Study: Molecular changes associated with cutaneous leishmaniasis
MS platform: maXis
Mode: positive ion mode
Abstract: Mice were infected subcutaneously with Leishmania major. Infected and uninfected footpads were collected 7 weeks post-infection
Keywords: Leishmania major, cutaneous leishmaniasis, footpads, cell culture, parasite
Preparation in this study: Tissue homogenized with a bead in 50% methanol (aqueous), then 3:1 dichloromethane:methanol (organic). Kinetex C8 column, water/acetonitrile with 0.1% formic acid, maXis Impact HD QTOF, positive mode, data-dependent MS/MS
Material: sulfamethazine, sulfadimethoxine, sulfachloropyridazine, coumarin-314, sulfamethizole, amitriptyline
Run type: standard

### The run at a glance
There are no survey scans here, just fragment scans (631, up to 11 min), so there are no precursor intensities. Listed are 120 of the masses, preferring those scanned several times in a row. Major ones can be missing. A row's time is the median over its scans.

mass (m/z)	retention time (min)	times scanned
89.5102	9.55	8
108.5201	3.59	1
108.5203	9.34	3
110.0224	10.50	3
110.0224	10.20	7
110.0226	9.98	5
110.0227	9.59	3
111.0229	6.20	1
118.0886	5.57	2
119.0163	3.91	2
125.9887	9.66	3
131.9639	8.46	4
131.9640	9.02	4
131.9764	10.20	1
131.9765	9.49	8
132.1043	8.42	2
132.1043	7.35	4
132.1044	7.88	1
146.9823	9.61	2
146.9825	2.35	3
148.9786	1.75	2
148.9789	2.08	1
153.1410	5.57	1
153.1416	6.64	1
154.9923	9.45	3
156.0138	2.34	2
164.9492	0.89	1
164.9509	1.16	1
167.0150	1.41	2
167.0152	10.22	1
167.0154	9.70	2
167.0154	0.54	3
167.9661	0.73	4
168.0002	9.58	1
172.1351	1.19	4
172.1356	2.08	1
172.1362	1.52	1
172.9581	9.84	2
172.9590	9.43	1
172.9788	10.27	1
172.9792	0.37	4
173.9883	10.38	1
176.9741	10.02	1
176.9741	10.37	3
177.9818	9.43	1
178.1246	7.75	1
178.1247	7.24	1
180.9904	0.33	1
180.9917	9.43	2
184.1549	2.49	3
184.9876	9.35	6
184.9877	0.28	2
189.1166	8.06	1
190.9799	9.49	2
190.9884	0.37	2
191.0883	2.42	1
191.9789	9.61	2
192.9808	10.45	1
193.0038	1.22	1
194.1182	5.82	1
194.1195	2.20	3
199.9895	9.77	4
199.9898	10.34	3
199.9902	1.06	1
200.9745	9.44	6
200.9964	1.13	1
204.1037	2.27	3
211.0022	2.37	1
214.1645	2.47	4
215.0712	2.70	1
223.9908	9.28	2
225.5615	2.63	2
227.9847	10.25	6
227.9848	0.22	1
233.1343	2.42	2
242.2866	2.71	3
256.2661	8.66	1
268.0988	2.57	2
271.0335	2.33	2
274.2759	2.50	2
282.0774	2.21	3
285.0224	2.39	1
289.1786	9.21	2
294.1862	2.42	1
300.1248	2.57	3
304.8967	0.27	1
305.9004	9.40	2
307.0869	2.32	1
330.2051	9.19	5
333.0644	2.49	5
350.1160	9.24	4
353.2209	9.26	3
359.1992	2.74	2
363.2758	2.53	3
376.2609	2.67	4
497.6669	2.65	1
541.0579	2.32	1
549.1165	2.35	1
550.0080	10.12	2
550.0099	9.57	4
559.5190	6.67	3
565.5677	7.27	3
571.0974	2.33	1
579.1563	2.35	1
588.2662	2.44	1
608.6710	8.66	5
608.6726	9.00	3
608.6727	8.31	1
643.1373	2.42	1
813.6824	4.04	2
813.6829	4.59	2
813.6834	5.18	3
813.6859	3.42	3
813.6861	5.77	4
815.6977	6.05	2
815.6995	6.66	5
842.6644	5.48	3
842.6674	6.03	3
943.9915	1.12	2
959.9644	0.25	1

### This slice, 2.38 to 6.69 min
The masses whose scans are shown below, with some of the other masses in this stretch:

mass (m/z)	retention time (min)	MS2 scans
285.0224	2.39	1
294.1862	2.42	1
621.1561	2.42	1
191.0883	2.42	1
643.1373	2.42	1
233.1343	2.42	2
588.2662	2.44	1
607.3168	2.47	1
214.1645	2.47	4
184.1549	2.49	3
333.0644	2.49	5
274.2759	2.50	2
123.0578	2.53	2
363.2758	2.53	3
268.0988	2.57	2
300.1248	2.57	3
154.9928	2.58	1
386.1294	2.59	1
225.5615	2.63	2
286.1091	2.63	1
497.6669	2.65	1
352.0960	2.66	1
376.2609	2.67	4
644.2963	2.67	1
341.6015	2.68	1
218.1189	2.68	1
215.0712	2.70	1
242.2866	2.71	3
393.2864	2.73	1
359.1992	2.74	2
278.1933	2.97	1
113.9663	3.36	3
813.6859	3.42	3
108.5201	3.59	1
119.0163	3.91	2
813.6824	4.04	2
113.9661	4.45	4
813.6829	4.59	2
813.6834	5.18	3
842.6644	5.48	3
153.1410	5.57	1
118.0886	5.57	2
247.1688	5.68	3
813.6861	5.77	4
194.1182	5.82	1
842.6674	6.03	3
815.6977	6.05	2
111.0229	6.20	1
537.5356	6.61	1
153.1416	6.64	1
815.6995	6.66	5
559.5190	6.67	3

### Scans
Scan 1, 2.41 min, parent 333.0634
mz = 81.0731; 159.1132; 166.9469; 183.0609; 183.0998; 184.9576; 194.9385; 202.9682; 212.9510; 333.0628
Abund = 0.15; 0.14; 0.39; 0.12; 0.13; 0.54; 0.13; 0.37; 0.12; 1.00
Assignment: Ion formula probably C12H14N4NaO4S+. This ion alone may not settle the call. Some main peaks are unassigned, so the spectrum may be mixed.

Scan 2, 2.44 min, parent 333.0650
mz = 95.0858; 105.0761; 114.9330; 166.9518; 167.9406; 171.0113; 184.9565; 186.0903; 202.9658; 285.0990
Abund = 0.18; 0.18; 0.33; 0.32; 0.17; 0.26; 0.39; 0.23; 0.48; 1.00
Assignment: [M+Na]+ of C12H14N4O4S; a weak lead is Sulfadimethoxine, COc1cc(NS(=O)(=O)c2ccc(N)cc2)nc(OC)n1 or something close to it. This ion alone may not settle the call. Confidence 0.56.
Peaks: 285.0990 C12H14N4NaO3+ (OS lost) | 186.0903 C10H13NNaO+ (C2HN3O3S lost) | 166.9518 C3N2NaO3S+ (C9H14N2O lost) | 95.0858 C7H11+

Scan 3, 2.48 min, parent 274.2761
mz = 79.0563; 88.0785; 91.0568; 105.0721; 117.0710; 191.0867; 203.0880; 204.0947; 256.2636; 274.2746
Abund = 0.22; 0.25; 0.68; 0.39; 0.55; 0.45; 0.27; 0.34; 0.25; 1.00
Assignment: Ion formula probably C16H36NO2+. A better scan would help confirm this. Some main peaks are unassigned, so the spectrum may be mixed.

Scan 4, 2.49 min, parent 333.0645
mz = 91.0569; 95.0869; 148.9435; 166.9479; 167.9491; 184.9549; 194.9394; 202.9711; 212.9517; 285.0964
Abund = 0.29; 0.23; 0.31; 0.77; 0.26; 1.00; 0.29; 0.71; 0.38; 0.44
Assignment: Ion formula C12H14N4NaO4S+; adduct and structure open. This ion alone may not settle the call. Some main peaks are unassigned, so the spectrum may be mixed.

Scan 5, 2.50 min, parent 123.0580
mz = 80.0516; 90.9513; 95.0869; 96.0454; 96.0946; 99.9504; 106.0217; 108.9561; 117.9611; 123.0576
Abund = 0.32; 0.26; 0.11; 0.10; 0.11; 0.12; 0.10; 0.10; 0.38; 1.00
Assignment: Mass differences fit HNCO to 80.0516.

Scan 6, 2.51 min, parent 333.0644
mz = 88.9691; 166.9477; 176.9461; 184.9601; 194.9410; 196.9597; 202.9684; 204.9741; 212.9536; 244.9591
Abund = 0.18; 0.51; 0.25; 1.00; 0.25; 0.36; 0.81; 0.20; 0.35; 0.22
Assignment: Ion formula C12H14N4NaO4S+; adduct and structure open. This ion alone may not settle the call. Some main peaks are unassigned, so the spectrum may be mixed.

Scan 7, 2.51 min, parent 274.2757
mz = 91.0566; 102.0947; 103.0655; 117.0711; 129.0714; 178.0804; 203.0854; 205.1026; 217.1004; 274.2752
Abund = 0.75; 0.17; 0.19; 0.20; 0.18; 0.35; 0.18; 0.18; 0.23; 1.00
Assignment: Ion formula probably C16H36NO2+. A better scan would help confirm this. Some main peaks are unassigned, so the spectrum may be mixed.

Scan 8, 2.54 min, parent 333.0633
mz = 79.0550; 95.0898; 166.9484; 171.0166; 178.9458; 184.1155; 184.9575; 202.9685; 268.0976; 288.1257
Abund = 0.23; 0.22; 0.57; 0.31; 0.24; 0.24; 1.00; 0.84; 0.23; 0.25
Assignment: Ion formula C12H14N4NaO4S+; adduct and structure open. This ion alone may not settle the call. Some main peaks are unassigned, so the spectrum may be mixed.

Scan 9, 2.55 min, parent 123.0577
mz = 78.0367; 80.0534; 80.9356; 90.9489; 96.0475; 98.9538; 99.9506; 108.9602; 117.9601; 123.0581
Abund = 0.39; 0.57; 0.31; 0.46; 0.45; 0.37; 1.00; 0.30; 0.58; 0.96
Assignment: Mass differences fit HCN to 96.0475, CH3NO to 78.0367.

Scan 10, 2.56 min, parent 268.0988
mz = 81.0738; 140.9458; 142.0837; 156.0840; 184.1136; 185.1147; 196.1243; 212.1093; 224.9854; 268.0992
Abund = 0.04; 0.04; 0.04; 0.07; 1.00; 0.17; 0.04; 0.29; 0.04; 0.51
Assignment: Ion formula probably C16H14NO3+. Confidence 0.56.
Chance of each structure for C16H15NO4 [M+H-H2O]+: Coumarin 343, O=C(O)c1cc2cc3c4c(c2oc1=O)CCCN4CCC3: 0.46 | none of these: 0.54
Peaks: 268.0992 C16H14NO3+ (precursor) | 212.1093 C14H14NO+ (C2O2 lost) | 184.1136 C13H14N+ (C3O3 lost)

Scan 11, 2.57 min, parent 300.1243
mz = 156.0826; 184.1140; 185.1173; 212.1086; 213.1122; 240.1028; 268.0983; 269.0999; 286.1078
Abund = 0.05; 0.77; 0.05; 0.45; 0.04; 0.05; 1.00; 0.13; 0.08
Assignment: Likely formula C17H17NO4 ([M+H]+, ion C17H18NO4+). Confidence 0.96.
Chance of each structure for C17H17NO4 [M+H]+: COC(=O)c1cc2cc3c4c(c2oc1=O)CCCN4CCC3 (in silico): 0.20 | none of these: 0.80
Peaks: 286.1078 C16H16NO4+ (CH2 lost) | 268.0983 C16H14NO3+ (CH4O lost) | 240.1028 C15H14NO2+ (C2H4O2 lost) | 212.1086 C14H14NO+ (C3H4O3 lost) | 184.1140 C13H14N+ (C4H4O4 lost) | 156.0826 C11H10N+ (C6H8O4 lost)

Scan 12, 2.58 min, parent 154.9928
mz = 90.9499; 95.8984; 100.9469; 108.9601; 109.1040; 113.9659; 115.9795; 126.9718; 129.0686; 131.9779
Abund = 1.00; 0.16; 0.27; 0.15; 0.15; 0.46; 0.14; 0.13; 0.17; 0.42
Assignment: Likely inorganic or metal-containing ion. Confidence 0.80.

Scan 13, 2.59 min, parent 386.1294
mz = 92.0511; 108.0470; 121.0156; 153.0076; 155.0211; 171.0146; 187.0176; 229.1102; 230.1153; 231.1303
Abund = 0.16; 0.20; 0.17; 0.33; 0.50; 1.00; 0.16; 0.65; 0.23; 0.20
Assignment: Likely formula C18H19N5O3S ([M+H]+, ion C18H20N5O3S+). A better scan would help confirm this. Confidence 0.88.
Peaks: 155.0211 C4H3N4O3+ | 121.0156 C4HN4O+ | 108.0470 C3H10NOS+

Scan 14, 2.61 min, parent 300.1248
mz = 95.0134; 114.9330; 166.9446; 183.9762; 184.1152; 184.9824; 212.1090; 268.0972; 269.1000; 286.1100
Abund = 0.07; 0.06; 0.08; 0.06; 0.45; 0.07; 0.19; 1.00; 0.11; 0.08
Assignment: Likely formula C17H17NO4 ([M+H]+, ion C17H18NO4+). Confidence 0.70.
Peaks: 286.1100 C16H16NO4+ (CH2 lost) | 268.0972 C16H14NO3+ (CH4O lost) | 212.1090 C14H14NO+ (C3H4O3 lost) | 95.0134 C5H3O2+

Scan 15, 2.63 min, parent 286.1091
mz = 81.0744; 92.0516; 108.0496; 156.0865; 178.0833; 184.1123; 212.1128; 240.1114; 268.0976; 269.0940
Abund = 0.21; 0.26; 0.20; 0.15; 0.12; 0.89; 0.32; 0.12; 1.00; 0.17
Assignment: Likely formula C16H15NO4 ([M+H]+, ion C16H16NO4+). Confidence 0.76.
Chance of each structure for C16H15NO4 [M+H]+: Coumarin 343, O=C(O)c1cc2cc3c4c(c2oc1=O)CCCN4CCC3: 0.46 | none of these: 0.54
Peaks: 268.0976 C16H14NO3+ (H2O lost) | 184.1123 C13H14N+ (C3H2O4 lost)

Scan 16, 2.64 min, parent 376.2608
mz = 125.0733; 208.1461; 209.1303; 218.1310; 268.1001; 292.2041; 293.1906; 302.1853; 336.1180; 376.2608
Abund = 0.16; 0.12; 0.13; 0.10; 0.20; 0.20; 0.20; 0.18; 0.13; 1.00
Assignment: Ion formula probably C21H34N3O3+.

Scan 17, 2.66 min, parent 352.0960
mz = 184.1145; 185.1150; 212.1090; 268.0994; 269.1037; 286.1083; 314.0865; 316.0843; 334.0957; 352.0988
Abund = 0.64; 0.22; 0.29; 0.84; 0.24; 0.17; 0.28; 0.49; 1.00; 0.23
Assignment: Ion formula probably C18H19KNO4+. Some main peaks are unassigned, so the spectrum may be mixed.

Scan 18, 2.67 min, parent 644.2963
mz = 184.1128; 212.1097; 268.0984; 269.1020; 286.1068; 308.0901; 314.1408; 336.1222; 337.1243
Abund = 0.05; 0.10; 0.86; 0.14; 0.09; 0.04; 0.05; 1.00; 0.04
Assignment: Ranked ion formulas (unconfirmed): C30H46NO14+ 0.10.

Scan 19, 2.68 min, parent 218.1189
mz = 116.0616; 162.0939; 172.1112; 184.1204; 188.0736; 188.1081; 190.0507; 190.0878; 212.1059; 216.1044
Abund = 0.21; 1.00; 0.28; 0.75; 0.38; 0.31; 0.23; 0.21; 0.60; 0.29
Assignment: Mass differences fit C2H4 to 190.0878, CH2O to 188.1081.

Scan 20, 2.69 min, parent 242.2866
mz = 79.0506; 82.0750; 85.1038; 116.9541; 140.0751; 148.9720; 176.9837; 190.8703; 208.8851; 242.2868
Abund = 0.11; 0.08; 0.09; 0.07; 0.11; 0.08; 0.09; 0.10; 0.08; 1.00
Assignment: Ion formula probably C16H36N+. A better scan would help confirm this.

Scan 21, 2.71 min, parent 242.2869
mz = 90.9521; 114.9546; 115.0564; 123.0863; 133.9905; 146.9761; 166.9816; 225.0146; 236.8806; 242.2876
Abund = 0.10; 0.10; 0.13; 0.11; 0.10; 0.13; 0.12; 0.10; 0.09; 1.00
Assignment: Ion formula probably C16H36N+. A better scan would help confirm this.

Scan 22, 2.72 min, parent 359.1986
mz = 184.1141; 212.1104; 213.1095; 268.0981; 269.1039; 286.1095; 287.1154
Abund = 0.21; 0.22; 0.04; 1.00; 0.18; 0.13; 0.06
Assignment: Ion formula C20H27N2O4+; adduct and structure open. Some main peaks are unassigned, so the spectrum may be mixed.

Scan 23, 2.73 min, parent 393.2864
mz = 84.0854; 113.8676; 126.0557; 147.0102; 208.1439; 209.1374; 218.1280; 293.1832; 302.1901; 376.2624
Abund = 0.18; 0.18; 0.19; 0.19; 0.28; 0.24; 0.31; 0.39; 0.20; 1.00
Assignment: Tentatively CC(C)(C)C(=O)Nc1cc(NC(=O)C(C)(C)C)cc(NC(=O)C(C)(C)C)c1 (C21H33N3O3, [M+NH4]+). Confidence 0.61. Class: Benzene and substituted derivatives. A better scan would help confirm this.
Chance of each structure for C21H33N3O3 [M+NH4]+: CC(C)(C)C(=O)Nc1cc(NC(=O)C(C)(C)C)cc(NC(=O)C(C)(C)C)c1: 0.61 | N-[3,5-bis(2-methylbutanoylamino)phenyl]-2-methylbutanamide, CCC(C)C(=O)Nc1cc(NC(=O)C(C)CC)cc(NC(=O)C(C)CC)c1: 0.04 | none of these: 0.35
Peaks: 376.2624 C21H34N3O3+ (NH3 lost) | 293.1832 C16H25N2O3+ (C5H12N2 lost) | 218.1280 C12H16N3O+ (C9H21NO2 lost) | 208.1439 C11H18N3O+ (C10H19NO2 lost) | 126.0557 C6H8NO2+

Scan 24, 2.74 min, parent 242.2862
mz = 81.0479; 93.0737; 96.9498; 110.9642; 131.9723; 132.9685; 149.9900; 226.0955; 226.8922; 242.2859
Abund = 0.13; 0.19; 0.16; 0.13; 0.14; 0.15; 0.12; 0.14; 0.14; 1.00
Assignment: Ion formula probably C16H36N+. A better scan would help confirm this. Some main peaks are unassigned, so the spectrum may be mixed.

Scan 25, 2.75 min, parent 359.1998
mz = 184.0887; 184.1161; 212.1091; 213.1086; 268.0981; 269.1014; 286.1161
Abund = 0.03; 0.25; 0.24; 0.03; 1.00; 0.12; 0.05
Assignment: Ion formula C20H27N2O4+; adduct and structure open. A better scan would help confirm this. Some main peaks are unassigned, so the spectrum may be mixed.

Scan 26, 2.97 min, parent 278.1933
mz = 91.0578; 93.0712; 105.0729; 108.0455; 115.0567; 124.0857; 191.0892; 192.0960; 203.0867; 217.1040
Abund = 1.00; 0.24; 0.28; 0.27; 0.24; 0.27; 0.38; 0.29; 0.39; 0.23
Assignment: Ion formula probably C20H24N+. Some main peaks are unassigned, so the spectrum may be mixed.

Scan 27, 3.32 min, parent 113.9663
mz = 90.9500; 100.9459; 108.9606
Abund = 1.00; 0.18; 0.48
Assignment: Likely inorganic or metal-containing ion. A better scan would help confirm this. Confidence 0.73.

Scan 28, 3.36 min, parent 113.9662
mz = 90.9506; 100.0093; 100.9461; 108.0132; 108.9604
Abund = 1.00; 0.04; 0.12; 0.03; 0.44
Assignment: Likely inorganic or metal-containing ion. A better scan would help confirm this. Confidence 0.70.

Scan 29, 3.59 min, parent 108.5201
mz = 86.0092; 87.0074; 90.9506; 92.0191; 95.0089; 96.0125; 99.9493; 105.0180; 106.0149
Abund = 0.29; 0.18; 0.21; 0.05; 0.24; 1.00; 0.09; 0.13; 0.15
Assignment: Unknown.

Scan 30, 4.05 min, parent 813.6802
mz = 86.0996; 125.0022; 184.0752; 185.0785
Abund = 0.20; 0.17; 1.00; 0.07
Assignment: Lipid SM 42:2;O2 (C47H93N2O6P, [M+H]+); chains and positions are not fixed. Confidence 1.00.

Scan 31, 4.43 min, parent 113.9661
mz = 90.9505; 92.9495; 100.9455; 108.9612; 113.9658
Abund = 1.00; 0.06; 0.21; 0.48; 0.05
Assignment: Likely inorganic or metal-containing ion. A better scan would help confirm this. Confidence 0.75.

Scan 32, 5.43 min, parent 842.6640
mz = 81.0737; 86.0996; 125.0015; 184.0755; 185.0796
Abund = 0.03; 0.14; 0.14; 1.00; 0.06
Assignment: [M+H]+ of PC 40:2, C48H92NO8P (rule-based lipid annotation).
Peaks: 125.0015 C2H6O4P+

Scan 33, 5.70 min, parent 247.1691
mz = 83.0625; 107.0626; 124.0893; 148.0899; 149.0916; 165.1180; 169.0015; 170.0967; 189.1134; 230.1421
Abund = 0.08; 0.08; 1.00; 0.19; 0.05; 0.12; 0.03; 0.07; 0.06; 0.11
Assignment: Ion formula probably C12H19N6+. A better scan would help confirm this. Some main peaks are unassigned, so the spectrum may be mixed.

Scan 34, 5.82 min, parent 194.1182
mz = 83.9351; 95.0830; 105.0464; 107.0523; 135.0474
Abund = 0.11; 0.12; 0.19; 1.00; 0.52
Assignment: Ion formula C11H16NO2+; adduct and structure open. Some main peaks are unassigned, so the spectrum may be mixed.

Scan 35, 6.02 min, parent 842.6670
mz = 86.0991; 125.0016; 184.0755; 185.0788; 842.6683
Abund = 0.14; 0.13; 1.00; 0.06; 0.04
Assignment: [M+H]+ of PC 40:2, C48H92NO8P (rule-based lipid annotation). Sum composition; the individual chains are not resolved.
Peaks: 842.6683 C48H93NO8P+ (precursor) | 125.0016 C2H6O4P+

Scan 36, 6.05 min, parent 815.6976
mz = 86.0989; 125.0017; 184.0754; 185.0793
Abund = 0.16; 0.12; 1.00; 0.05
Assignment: Likely the lipid SM 42:2;O2 (C47H93N2O6P, [M+H]+). The selected precursor is its M+2 isotope peak. Confidence 0.75.

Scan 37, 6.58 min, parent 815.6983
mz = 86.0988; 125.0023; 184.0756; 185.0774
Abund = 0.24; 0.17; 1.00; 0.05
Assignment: Level 3: SM 42:1;O2 | C47H95N2O6P | [M+H]+. Only the total of carbons and double bonds is known.

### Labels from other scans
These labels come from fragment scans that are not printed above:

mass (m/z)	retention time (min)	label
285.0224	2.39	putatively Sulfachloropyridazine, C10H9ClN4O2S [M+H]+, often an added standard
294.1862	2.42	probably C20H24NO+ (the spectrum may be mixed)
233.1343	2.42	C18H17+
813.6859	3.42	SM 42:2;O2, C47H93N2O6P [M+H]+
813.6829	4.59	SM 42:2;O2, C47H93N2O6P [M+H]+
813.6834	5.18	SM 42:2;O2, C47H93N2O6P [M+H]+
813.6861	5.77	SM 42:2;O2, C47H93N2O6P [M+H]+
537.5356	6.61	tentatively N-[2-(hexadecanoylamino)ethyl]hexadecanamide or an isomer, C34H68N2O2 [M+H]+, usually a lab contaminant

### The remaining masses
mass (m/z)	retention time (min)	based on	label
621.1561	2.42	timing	probably [2M+H]+ of the molecule that gives 333.0644 (tentatively Sulfadimethoxine or an isomer), often an added standard
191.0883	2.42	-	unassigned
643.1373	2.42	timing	probably [2M+Na]+ of the molecule that gives 333.0644 (tentatively Sulfadimethoxine or an isomer), often an added standard
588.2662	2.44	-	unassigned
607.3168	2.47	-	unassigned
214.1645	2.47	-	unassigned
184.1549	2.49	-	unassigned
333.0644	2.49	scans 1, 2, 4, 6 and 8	tentatively Sulfadimethoxine or an isomer, C12H14N4O4S [M+Na]+, often an added standard
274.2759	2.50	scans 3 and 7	tentatively C16H36NO2+ (the spectrum may be mixed)
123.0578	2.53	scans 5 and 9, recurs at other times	unassigned (perhaps background, or a peak's tail)
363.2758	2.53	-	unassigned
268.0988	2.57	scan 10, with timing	probably [M+H-H2O]+ of the molecule that gives 286.1091 (C16H15NO4)
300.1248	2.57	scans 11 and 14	probably C17H17NO4 [M+H]+
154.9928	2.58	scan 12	probably an inorganic or metal-containing ion
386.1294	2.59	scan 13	probably C18H19N5O3S [M+H]+
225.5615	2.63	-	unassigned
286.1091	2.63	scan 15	probably C16H15NO4 [M+H]+
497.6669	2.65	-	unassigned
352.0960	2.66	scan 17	tentatively C18H19KNO4+ (the spectrum may be mixed)
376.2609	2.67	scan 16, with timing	probably [M+H]+ of the molecule that gives 393.2864 (C21H33N3O3), usually a lab contaminant
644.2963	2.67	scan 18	unassigned
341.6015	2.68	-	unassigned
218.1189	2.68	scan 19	unassigned
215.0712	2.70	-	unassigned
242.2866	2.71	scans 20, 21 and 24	tentatively C16H36N+
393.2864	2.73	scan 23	tentatively CC(C)(C)C(=O)Nc1cc(NC(=O)C(C)(C)C)cc(NC(=O)C(C)(C)C)c1, C21H33N3O3 [M+NH4]+, usually a lab contaminant
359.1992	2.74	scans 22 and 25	probably C20H27N2O4+ (the spectrum may be mixed)
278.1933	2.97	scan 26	tentatively C20H24N+ (the spectrum may be mixed)
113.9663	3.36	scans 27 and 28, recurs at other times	probably an inorganic or metal-containing ion (perhaps background, or a peak's tail)
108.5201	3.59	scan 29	unassigned
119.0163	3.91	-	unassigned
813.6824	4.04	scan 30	SM 42:2;O2, C47H93N2O6P [M+H]+
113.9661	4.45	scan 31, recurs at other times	probably an inorganic or metal-containing ion (perhaps background, or a peak's tail)
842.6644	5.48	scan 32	PC 40:2, C48H92NO8P [M+H]+
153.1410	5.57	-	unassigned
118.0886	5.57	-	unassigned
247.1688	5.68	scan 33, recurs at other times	tentatively C12H19N6+ (the spectrum may be mixed) (perhaps background, or a peak's tail)
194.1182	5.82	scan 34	probably C11H16NO2+ (the spectrum may be mixed)
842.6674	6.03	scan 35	PC 40:2, C48H92NO8P [M+H]+
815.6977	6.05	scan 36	perhaps an isotope peak of C47H94N2O6P+
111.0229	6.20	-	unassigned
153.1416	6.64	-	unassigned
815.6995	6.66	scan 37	SM 42:1;O2, C47H95N2O6P [M+H]+
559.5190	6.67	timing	probably [M+Na]+ of the molecule that gives 537.5356 (tentatively N-[2-(hexadecanoylamino)ethyl]hexadecanamide or an isomer), usually a lab contaminant

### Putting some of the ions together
- At 2.49 min, 3 masses probably come from one molecule, tentatively Sulfadimethoxine or an isomer (C12H14N4O4S), often an added standard: 333.0644 [M+Na]+, 621.1561 [2M+H]+ and 643.1373 [2M+Na]+.
- At 2.63 min, 2 masses probably come from one molecule, C16H15NO4: 286.1091 [M+H]+ and 268.0988 [M+H-H2O]+.
- At 2.73 min, 2 masses probably come from one molecule, tentatively CC(C)(C)C(=O)Nc1cc(NC(=O)C(C)(C)C)cc(NC(=O)C(C)(C)C)c1 (C21H33N3O3), usually a lab contaminant: 393.2864 [M+NH4]+ and 376.2609 [M+H]+.
- At 6.61 min, 2 masses probably come from one molecule, tentatively N-[2-(hexadecanoylamino)ethyl]hexadecanamide or an isomer (C34H68N2O2), usually a lab contaminant: 537.5356 [M+H]+ and 559.5190 [M+Na]+.